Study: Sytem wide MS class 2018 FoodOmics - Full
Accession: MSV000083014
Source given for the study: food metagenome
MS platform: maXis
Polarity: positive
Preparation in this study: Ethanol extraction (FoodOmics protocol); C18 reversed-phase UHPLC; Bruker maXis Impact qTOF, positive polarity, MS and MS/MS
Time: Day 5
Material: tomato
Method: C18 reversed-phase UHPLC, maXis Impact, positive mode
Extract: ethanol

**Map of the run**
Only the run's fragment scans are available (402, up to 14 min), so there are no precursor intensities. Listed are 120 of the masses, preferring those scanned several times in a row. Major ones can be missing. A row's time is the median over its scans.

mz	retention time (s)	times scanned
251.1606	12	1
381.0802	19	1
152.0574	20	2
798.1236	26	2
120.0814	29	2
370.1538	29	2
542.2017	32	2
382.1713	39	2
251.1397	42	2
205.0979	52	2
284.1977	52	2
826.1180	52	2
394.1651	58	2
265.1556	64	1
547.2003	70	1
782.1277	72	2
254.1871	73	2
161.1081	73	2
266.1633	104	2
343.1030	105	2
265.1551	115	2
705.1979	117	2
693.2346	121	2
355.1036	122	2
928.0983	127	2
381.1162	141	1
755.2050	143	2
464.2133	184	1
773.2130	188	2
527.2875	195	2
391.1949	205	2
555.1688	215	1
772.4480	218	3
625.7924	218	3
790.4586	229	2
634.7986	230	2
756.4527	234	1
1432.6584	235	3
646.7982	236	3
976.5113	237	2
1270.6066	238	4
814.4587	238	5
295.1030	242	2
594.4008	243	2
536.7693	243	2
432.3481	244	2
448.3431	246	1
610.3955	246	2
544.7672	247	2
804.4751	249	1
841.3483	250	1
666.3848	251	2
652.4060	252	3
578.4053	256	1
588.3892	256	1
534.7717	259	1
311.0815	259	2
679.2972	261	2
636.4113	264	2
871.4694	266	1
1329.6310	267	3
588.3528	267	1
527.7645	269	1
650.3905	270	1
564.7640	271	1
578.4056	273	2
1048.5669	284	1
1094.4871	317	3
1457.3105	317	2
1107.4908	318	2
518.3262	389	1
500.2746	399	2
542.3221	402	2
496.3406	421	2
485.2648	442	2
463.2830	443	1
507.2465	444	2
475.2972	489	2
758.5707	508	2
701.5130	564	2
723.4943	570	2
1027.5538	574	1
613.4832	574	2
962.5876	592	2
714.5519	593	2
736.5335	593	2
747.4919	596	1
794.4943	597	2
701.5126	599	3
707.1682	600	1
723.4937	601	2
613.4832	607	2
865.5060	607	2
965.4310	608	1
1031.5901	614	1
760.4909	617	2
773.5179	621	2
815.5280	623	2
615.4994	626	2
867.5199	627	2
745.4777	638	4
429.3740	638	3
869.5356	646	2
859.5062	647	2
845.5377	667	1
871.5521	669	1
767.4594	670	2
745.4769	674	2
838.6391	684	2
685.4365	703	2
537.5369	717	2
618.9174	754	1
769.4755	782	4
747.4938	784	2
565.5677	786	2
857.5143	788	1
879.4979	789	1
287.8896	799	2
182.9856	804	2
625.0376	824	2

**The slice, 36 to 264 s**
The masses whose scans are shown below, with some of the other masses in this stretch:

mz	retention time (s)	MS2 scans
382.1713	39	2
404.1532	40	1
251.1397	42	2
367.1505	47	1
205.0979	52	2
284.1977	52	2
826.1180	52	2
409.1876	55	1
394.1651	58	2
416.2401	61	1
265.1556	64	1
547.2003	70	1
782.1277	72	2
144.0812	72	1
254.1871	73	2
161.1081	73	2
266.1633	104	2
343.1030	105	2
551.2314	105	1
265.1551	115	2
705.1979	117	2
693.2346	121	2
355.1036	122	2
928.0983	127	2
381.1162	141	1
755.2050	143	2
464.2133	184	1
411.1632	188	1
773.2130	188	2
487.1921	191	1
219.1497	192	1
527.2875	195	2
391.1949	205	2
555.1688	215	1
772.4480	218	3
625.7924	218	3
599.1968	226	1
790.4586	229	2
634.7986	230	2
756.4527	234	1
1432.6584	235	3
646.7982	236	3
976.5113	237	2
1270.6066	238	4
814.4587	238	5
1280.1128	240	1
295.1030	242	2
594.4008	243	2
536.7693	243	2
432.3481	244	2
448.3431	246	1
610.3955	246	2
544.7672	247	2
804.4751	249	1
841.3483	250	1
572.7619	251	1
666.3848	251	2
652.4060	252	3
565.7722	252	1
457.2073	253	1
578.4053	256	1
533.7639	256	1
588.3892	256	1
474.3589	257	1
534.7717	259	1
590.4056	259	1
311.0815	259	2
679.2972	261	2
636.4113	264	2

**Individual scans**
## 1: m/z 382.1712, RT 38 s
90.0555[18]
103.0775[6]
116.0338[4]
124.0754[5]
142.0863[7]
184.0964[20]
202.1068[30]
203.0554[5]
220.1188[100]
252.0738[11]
[M+H]+ of C15H27NO10; a weak lead is CC(C)(COC1OC(CO)C(O)C(O)C1O)C(O)C(=O)NCCC(=O)O or something close to it. Class: Fatty Acyls.
Fragment ions: 90.0555 C3H8NO2+ | 116.0338 C4H6NO3+ | 124.0754 C7H10NO+ | 142.0863 C7H12NO2+ | 203.0554 C8H11O6+ | 220.1188 C9H18NO5+ | 252.0738 C8H14NO8+
Candidates for C15H27NO10 [M+H]+, with the chance of each: CC(C)(COC1OC(CO)C(O)C(O)C1O)C(O)C(=O)NCCC(=O)O: 24% | not listed: 76%

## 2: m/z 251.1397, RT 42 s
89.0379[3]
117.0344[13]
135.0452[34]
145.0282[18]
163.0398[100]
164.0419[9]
[M+H]+ of C13H18N2O3, probably Caffeoyl putrescin, NCCCCNC(=O)C=Cc1ccc(O)c(O)c1. Class: Cinnamic acids and derivatives.
Fragment ions: 117.0344 C8H5O+ | 135.0452 C8H7O2+ | 163.0398 C9H7O3+ caffeoyl acylium
Candidates for C13H18N2O3 [M+H]+, with the chance of each: Caffeoyl putrescin, NCCCCNC(=O)C=Cc1ccc(O)c(O)c1: 88% | not listed: 12%

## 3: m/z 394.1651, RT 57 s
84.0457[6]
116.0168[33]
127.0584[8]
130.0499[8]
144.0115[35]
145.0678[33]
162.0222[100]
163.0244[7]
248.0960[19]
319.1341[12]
Ion C15H28N3O7S+, likely [M+H]+ of C15H27N3O7S; structure open. Class: Carboxylic acids and derivatives.
Fragment ions: 84.0457 C4H6NO+ | 116.0168 C4H6NOS+ | 127.0584 C7H11S+ | 130.0499 C5H8NO3+ | 144.0115 C5H6NO2S+ | 162.0222 C5H8NO3S+ | 248.0960 C10H18NO4S+ | 319.1341 C13H23N2O5S+ (loss of C2H5NO2)
Candidates for C15H27N3O7S [M+H]+, with the chance of each: NC(CCC(=O)NC(CSCCCCCO)C(=O)NCC(=O)O)C(=O)O: 9% | CC(C)(CCO)SCC(NC(=O)CCC(N)C(=O)O)C(=O)NCC(=O)O: 9% | CCCC(O)CSCC(NC(=O)CCC(N)C(=O)O)C(=O)NCC(=O)O: 5% | not listed: 77%

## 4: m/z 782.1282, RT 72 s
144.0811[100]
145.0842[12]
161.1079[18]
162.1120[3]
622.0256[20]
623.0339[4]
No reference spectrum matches. No confident formula. Low-mass fragments fit 161.1079 C10H13N2+, 144.0811 C10H10N+.

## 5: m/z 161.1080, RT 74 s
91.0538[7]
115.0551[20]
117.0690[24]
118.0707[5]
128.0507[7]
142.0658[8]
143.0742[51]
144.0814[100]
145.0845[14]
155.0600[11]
[M+H]+ of C10H12N2, probably Tryptamine, NCCc1c[nH]c2ccccc12. Class: Indoles and derivatives.
Fragment ions: 91.0538 C7H7+ (loss of C3H6N2) | 115.0551 C9H7+ (loss of CH6N2) | 143.0742 C10H9N+• | 144.0814 C10H10N+ (loss of NH3)
Candidates for C10H12N2 [M+H]+, with the chance of each: Tryptamine, NCCc1c[nH]c2ccccc12: 83% | not listed: 17%

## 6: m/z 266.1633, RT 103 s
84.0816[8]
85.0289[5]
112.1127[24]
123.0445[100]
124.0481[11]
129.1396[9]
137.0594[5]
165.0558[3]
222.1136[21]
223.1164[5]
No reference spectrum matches. No confident formula. Low-mass fragments fit 129.1396 C7H17N2+, 112.1127 C7H14N+, 84.0816 C5H10N+.

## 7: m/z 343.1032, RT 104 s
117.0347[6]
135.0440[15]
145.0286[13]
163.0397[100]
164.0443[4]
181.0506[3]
[M+H]+ of C15H18O9; a weak lead is Caffeic acid hexoside, O=C(C=Cc1ccc(O)c(O)c1)OC1OC(CO)C(O)C(O)C1O or something close to it. Class: Cinnamic acids and derivatives.
Fragment ions: 117.0347 C8H5O+ | 135.0440 C8H7O2+ | 145.0286 C9H5O2+ | 163.0397 C9H7O3+

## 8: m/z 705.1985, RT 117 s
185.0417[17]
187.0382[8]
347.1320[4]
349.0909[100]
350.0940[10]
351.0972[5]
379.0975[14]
Tentative composition C31H38NaO17+.
Fragment ions: 185.0417 C6H10NaO5+ | 187.0382 C9H8NaO3+ | 347.1320 C13H24NaO9+ | 349.0909 C15H18NaO8+

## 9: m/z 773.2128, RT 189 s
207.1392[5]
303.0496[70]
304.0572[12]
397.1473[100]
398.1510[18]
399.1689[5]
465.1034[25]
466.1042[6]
Tentative composition C33H41O21+. Class: Flavonoids.
Fragment ions: 207.1392 C13H19O2+ | 303.0496 C15H11O7+ | 304.0572 C15H12O7+• | 397.1473 C26H21O4+ | 399.1689 C19H27O9+ | 465.1034 C21H21O12+
Candidates for C33H41O21 [M]+, with the chance of each: Delphinidin 3-robinobioside-5-glucoside, CC1OC(OCC2OC(Oc3cc4c(OC5OC(CO)C(O)C(O)C5O)cc(O)cc4[o+]c3-c3cc(O)c(O)c(O)c3)C(O)C(O)C2O)C(O)C(O)C1O: 7% | CC1OC(OCC2OC(Oc3cc4c(O)cc(O)cc4[o+]c3-c3cc(O)c(O)c(OC4OC(CO)C(O)C(O)C4O)c3)C(O)C(O)C2O)C(O)C(O)C1O: 3% | not listed: 90%

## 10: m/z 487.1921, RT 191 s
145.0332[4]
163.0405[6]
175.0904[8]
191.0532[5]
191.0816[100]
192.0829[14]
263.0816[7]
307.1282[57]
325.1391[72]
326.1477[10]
Ion C21H31N2O11+, likely [M+H]+ of C21H30N2O11; structure open. Class: Diazanaphthalenes.
Fragment ions: 163.0405 C9H7O3+ | 191.0816 C10H11N2O2+ | 263.0816 C16H11N2O2+ | 325.1391 C15H21N2O6+ | 326.1477 C12H24NO9+

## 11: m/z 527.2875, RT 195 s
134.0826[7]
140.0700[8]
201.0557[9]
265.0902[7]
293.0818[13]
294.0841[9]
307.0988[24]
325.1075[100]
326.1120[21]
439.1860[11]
Tentative composition C28H39N4O6+.
Fragment ions: 134.0826 C5H12NO3+ | 201.0557 C12H9O3+ | 293.0818 C18H13O4+ | 307.0988 C19H15O4+ | 325.1075 C19H17O5+ | 439.1860 C24H27N2O6+ (loss of C4H12N2)
Candidates for C28H38N4O6 [M+H]+, with the chance of each: COc1cc(C2Oc3c(OC)cc(C=CC(=O)NCCCCN)cc3C2C(=O)NCCCCN)ccc1O (in silico): 19% | not listed: 81%

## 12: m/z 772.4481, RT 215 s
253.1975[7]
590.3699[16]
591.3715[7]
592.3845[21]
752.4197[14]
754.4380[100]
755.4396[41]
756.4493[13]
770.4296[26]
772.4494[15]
Tentative composition C39H66NO14+.
Fragment ions: 253.1975 C19H25+ | 590.3699 C33H52NO8+ | 754.4380 C39H64NO13+ (loss of H2O) | 772.4494 C39H66NO14+ precursor

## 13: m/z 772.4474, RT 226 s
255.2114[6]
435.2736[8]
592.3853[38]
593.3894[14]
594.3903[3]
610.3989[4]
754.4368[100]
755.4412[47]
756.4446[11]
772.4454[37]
Ion C39H66NO14+, likely [M+H]+ of C39H65NO14; structure open. Class: Steroids and steroid derivatives.
Fragment ions: 255.2114 C19H27+ | 435.2736 C25H39O6+ | 592.3853 C33H54NO8+ | 754.4368 C39H64NO13+ (loss of H2O) | 772.4454 C39H66NO14+ precursor

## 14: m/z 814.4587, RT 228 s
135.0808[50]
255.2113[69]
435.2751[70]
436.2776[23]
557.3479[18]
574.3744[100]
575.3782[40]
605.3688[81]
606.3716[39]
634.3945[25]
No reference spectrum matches. No confident formula. Neutral losses: C6H12O6 to 634.3945.

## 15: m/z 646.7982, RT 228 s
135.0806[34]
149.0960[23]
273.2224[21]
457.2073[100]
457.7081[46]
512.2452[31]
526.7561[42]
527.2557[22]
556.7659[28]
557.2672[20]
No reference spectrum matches. No confident formula.

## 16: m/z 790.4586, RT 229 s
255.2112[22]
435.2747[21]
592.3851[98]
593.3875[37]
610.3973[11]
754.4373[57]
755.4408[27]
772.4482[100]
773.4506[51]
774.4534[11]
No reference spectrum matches. No confident formula. Neutral losses: H2O to 772.4482, 2 H2O to 754.4373, C6H12O6 to 610.3973.

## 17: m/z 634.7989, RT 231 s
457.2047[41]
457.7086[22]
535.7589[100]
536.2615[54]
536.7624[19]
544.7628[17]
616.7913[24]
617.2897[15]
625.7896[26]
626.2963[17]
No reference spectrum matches. No confident formula. Neutral losses: H2O to 616.7913.

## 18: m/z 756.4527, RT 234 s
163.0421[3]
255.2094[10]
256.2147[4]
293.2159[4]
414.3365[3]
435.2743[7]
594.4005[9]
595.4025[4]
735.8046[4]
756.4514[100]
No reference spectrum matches. No confident formula. Neutral losses: C6H10O5 to 594.4005.

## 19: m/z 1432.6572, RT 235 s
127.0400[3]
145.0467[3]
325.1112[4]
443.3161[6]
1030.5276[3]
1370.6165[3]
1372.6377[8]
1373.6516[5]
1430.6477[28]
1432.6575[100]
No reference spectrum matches. No confident formula. Neutral losses: C2H4O2 to 1372.6377. Low-mass fragments fit 127.0400 C6H7O3+.

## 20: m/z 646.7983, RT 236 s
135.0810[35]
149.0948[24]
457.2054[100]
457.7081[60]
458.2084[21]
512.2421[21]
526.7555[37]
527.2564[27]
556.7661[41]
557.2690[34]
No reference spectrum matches. No confident formula.

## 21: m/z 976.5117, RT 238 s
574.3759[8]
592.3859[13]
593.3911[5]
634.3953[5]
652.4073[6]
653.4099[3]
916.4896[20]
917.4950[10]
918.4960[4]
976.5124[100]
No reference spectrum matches. No confident formula. Neutral losses: C2H4O2 to 916.4896, C12H20O10 to 652.4073.

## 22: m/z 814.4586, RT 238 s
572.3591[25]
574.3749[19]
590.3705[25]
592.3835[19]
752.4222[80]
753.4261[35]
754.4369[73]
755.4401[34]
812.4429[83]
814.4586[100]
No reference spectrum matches. No confident formula. Neutral losses: C2H4O2 to 754.4369.

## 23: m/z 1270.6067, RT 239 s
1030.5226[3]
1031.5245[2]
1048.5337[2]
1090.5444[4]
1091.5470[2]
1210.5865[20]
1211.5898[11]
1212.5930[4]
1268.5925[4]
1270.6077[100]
Ion C58H96NO29+, likely [M+H]+ of C58H95NO29; structure open. Class: Steroids and steroid derivatives.
Fragment ions: 1030.5226 C50H80NO21+ | 1048.5337 C50H82NO22+ | 1090.5444 C52H84NO23+ | 1210.5865 C56H92NO27+ (loss of C2H4O2) | 1270.6077 C58H96NO29+ precursor
Candidates for C58H95NO29 [M+H]+, with the chance of each: Esculeoside A, CC(=O)OC1CC(COC2OC(CO)C(O)C(O)C2O)CNC12OC1CC3C4CCC5CC(OC6OC(CO)C(OC7OC(CO)C(O)C(OC8OCC(O)C(O)C8O)C7OC7OC(CO)C(O)C(O)C7O)C(O)C6O)CCC5(C)C4CCC3(C)C1C2C: 47% | CC(=O)OC1C(OC2OC(CO)C(O)C(O)C2O)C(C)CNC12OC1CC3C4CCC5CC(OC6OC(CO)C(OC7OC(CO)C(O)C(OC8OCC(O)C(O)C8O)C7OC7OC(CO)C(O)C(O)C7O)C(O)C6O)CCC5(C)C4CCC3(C)C1C2C: 9% | CC(=O)OC1CC(COC2OC(CO)C(O)C(O)C2O)CNC12OC1CC3C4CCC5CC(OC6OC(CO)C(OC7OC(CO)C(OC8OCC(O)C(O)C8O)C(O)C7OC7OC(CO)C(O)C(O)C7O)C(O)C6O)CCC5(C)C4CCC3(C)C1C2C: 9% | CC(=O)OC1CC(COC2OC(CO)C(O)C(O)C2O)CNC12OC1CC3C4CCC5CC(OC6OC(CO)C(OC7OC(CO)C(O)C(O)C7OC7OC(CO)C(O)C(OC8OCC(O)C(O)C8O)C7O)C(O)C6O)CCC5(C)C4CCC3(C)C1C2C: 6% | not listed: 29%

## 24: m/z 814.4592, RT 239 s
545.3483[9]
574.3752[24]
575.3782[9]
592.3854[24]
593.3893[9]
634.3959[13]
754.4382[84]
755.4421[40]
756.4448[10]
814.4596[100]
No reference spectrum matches. No confident formula. Neutral losses: C2H4O2 to 754.4382, C6H12O6 to 634.3959.

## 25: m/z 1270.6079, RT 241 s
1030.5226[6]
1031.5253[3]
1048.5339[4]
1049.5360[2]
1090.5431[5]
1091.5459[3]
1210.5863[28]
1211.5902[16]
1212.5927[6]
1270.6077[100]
Ion C58H96NO29+, likely [M+H]+ of C58H95NO29; structure open. Class: Steroids and steroid derivatives.
Fragment ions: 1030.5226 C50H80NO21+ | 1031.5253 C47H83O24+ | 1048.5339 C50H82NO22+ | 1090.5431 C52H84NO23+ | 1210.5863 C56H92NO27+ (loss of C2H4O2) | 1270.6077 C58H96NO29+ precursor
Candidates for C58H95NO29 [M+H]+, with the chance of each: Esculeoside A, CC(=O)OC1CC(COC2OC(CO)C(O)C(O)C2O)CNC12OC1CC3C4CCC5CC(OC6OC(CO)C(OC7OC(CO)C(O)C(OC8OCC(O)C(O)C8O)C7OC7OC(CO)C(O)C(O)C7O)C(O)C6O)CCC5(C)C4CCC3(C)C1C2C: 47% | CC(=O)OC1C(OC2OC(CO)C(O)C(O)C2O)C(C)CNC12OC1CC3C4CCC5CC(OC6OC(CO)C(OC7OC(CO)C(O)C(OC8OCC(O)C(O)C8O)C7OC7OC(CO)C(O)C(O)C7O)C(O)C6O)CCC5(C)C4CCC3(C)C1C2C: 9% | CC(=O)OC1CC(COC2OC(CO)C(O)C(O)C2O)CNC12OC1CC3C4CCC5CC(OC6OC(CO)C(OC7OC(CO)C(OC8OCC(O)C(O)C8O)C(O)C7OC7OC(CO)C(O)C(O)C7O)C(O)C6O)CCC5(C)C4CCC3(C)C1C2C: 9% | CC(=O)OC1CC(COC2OC(CO)C(O)C(O)C2O)CNC12OC1CC3C4CCC5CC(OC6OC(CO)C(OC7OC(CO)C(O)C(O)C7OC7OC(CO)C(O)C(OC8OCC(O)C(O)C8O)C7O)C(O)C6O)CCC5(C)C4CCC3(C)C1C2C: 6% | not listed: 29%

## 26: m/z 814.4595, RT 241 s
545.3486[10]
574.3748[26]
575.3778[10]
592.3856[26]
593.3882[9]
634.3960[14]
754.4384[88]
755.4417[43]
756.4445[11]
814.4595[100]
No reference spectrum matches. No confident formula. Neutral losses: C2H4O2 to 754.4384, C6H12O6 to 634.3960.

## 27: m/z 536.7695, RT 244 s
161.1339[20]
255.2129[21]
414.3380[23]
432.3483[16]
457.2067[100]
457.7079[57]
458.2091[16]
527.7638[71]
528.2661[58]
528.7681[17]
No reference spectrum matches. No confident formula. Low-mass fragments fit 161.1339 C12H17+.

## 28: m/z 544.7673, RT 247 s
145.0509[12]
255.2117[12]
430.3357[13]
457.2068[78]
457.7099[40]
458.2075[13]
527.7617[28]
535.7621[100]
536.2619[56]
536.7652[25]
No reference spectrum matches. No confident formula.

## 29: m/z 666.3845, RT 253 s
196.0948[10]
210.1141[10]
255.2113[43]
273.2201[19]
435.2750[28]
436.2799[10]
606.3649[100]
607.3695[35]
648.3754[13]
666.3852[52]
Tentative composition C35H56NO11+.
Fragment ions: 210.1141 C11H16NO3+ | 255.2113 C19H27+ | 435.2750 C25H39O6+ | 606.3649 C33H52NO9+ (loss of C2H4O2) | 648.3754 C35H54NO10+ (loss of H2O) | 666.3852 C35H56NO11+ precursor
Candidates for C35H55NO11 [M+H]+, with the chance of each: CC(=O)OC1CC(C(=O)O)CNC12OC1CC3C4CCC5CC(OC6OC(CO)C(O)C(O)C6O)CCC5(C)C4CCC3(C)C1C2C (in silico): 11% | not listed: 89%

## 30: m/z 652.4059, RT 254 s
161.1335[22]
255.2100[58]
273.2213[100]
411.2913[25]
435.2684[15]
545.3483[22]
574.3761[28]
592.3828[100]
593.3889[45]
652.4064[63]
Ion C35H58NO10+, likely [M+H]+ of C35H57NO10; structure open.

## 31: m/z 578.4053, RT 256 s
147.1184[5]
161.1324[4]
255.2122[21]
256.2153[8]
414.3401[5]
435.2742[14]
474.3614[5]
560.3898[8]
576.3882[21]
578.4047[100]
The ion is C33H56NO7+. Class: Steroids and steroid derivatives.
Fragment ions: 147.1184 C11H15+ | 161.1324 C12H17+ | 255.2122 C19H27+ | 414.3401 C27H44NO2+ | 435.2742 C25H39O6+ | 474.3614 C29H48NO4+ | 578.4047 C33H56NO7+ precursor

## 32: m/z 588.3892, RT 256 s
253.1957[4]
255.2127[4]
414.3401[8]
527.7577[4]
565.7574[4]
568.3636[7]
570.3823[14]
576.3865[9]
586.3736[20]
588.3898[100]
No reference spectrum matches. Tentative formulas, best first: C32H55NNaO7+, score 0.39.

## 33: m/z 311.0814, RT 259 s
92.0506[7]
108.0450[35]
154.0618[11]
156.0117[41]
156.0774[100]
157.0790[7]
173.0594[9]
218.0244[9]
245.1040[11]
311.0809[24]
[M+H]+ of C12H14N4O4S, probably Sulfadimethoxine, COc1cc(NS(=O)(=O)c2ccc(N)cc2)nc(OC)n1. Class: Benzene and substituted derivatives.
Fragment ions: 92.0506 C6H6N+ | 108.0450 C6H6NO+ | 154.0618 C6H8N3O2+ | 156.0117 C6H6NO2S+ | 156.0774 C6H10N3O2+ | 218.0244 C6H8N3O4S+ (loss of C6H7N) | 245.1040 C12H13N4O2+ (loss of H2O2S) | 311.0809 C12H15N4O4S+ precursor
Candidates for C12H14N4O4S [M+H]+, with the chance of each: Sulfadimethoxine, COc1cc(NS(=O)(=O)c2ccc(N)cc2)nc(OC)n1: 79% | sulphamoprine, COc1cc(OC)nc(NS(=O)(=O)c2ccc(N)cc2)n1: 9% | Sulfadoxine, COc1ncnc(NS(=O)(=O)c2ccc(N)cc2)c1OC: 5% | not listed: 7%

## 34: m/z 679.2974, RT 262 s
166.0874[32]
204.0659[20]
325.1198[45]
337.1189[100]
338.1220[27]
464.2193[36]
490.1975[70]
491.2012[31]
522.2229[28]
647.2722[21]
[M+H]+ of C35H42N4O10; best candidate, uncertain: Hv-NCC-1, COC(=O)C1C(=O)c2c([nH]c(Cc3[nH]c(C=O)c(C)c3CCO)c2C)C1c1[nH]c(CC2NC(=O)C(C(O)CO)=C2C)c(C)c1CCC(=O)O. Class: Tetrapyrroles and derivatives.
Fragment ions: 166.0874 C9H12NO2+ | 204.0659 C11H10NO3+ | 325.1198 C18H17N2O4+ | 337.1189 C19H17N2O4+ | 464.2193 C26H30N3O5+ | 490.1975 C27H28N3O6+ | 647.2722 C34H39N4O9+ (loss of CH4O)
Candidates for C35H42N4O10 [M+H]+, with the chance of each: Hv-NCC-1, COC(=O)C1C(=O)c2c([nH]c(Cc3[nH]c(C=O)c(C)c3CCO)c2C)C1c1[nH]c(CC2NC(=O)C(C(O)CO)=C2C)c(C)c1CCC(=O)O: 68% | not listed: 32%

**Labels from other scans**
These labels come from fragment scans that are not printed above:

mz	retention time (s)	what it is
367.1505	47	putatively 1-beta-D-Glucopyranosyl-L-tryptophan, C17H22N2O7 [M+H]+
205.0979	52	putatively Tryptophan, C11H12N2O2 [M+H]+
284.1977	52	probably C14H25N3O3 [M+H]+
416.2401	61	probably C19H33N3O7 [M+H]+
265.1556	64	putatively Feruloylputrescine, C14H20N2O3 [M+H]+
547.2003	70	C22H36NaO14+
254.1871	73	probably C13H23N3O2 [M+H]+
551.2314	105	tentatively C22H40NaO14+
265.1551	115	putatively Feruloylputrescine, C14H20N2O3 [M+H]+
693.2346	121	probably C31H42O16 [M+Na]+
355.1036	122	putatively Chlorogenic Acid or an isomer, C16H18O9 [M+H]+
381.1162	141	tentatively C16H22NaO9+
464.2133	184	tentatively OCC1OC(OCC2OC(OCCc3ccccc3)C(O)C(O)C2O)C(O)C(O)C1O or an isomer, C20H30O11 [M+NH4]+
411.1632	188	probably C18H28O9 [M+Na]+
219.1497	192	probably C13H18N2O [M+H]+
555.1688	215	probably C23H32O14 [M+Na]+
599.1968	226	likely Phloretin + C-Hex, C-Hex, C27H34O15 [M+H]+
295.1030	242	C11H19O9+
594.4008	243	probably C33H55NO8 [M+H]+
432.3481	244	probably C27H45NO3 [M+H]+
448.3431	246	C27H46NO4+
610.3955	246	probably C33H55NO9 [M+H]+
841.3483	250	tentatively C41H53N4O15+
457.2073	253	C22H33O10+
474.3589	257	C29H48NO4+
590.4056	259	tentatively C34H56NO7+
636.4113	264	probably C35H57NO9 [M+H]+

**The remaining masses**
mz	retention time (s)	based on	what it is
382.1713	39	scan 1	tentatively CC(C)(COC1OC(CO)C(O)C(O)C1O)C(O)C(=O)NCCC(=O)O or an isomer, C15H27NO10 [M+H]+
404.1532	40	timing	probably [M+Na]+ of the molecule that gives 382.1713 (C15H27NO10)
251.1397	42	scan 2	likely Caffeoyl putrescin, C13H18N2O3 [M+H]+
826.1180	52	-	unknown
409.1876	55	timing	probably [2M+H]+ of the molecule that gives 205.0979 (putatively Tryptophan)
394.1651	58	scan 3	probably C15H27N3O7S [M+H]+
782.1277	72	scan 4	unknown
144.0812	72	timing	probably [M+H-NH3]+ of the molecule that gives 161.1081 (likely Tryptamine)
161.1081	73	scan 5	likely Tryptamine, C10H12N2 [M+H]+
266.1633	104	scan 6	unknown
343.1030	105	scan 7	tentatively Caffeic acid hexoside or an isomer, C15H18O9 [M+H]+
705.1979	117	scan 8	tentatively C31H38NaO17+
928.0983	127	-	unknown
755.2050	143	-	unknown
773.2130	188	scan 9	tentatively C33H41O21+
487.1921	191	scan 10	probably C21H30N2O11 [M+H]+
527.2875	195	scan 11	tentatively C28H39N4O6+
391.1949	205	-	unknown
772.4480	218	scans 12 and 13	probably C39H65NO14 [M+H]+
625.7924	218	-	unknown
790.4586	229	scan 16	unknown
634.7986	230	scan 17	unknown
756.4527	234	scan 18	unknown
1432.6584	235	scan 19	unknown
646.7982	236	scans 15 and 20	unknown
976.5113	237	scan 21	unknown
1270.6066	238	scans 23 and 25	probably C58H95NO29 [M+H]+
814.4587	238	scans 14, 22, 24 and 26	unknown
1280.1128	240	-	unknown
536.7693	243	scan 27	unknown
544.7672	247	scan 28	unknown
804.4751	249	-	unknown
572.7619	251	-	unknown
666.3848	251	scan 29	tentatively C35H56NO11+
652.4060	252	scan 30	probably C35H57NO10 [M+H]+
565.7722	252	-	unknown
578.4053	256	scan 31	C33H56NO7+
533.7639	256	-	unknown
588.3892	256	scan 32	unknown
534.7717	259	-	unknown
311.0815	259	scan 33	likely Sulfadimethoxine, C12H14N4O4S [M+H]+, often an added standard
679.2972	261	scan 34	tentatively Hv-NCC-1, C35H42N4O10 [M+H]+

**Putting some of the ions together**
- At 39 s, 2 masses probably come from one molecule, tentatively CC(C)(COC1OC(CO)C(O)C(O)C1O)C(O)C(=O)NCCC(=O)O or an isomer (C15H27NO10): 382.1713 [M+H]+ and 404.1532 [M+Na]+.
- At 52 s, 2 masses probably come from one molecule, putatively Tryptophan (C11H12N2O2): 205.0979 [M+H]+ and 409.1876 [2M+H]+.
- At 73 s, 2 masses probably come from one molecule, likely Tryptamine (C10H12N2): 161.1081 [M+H]+ and 144.0812 [M+H-NH3]+.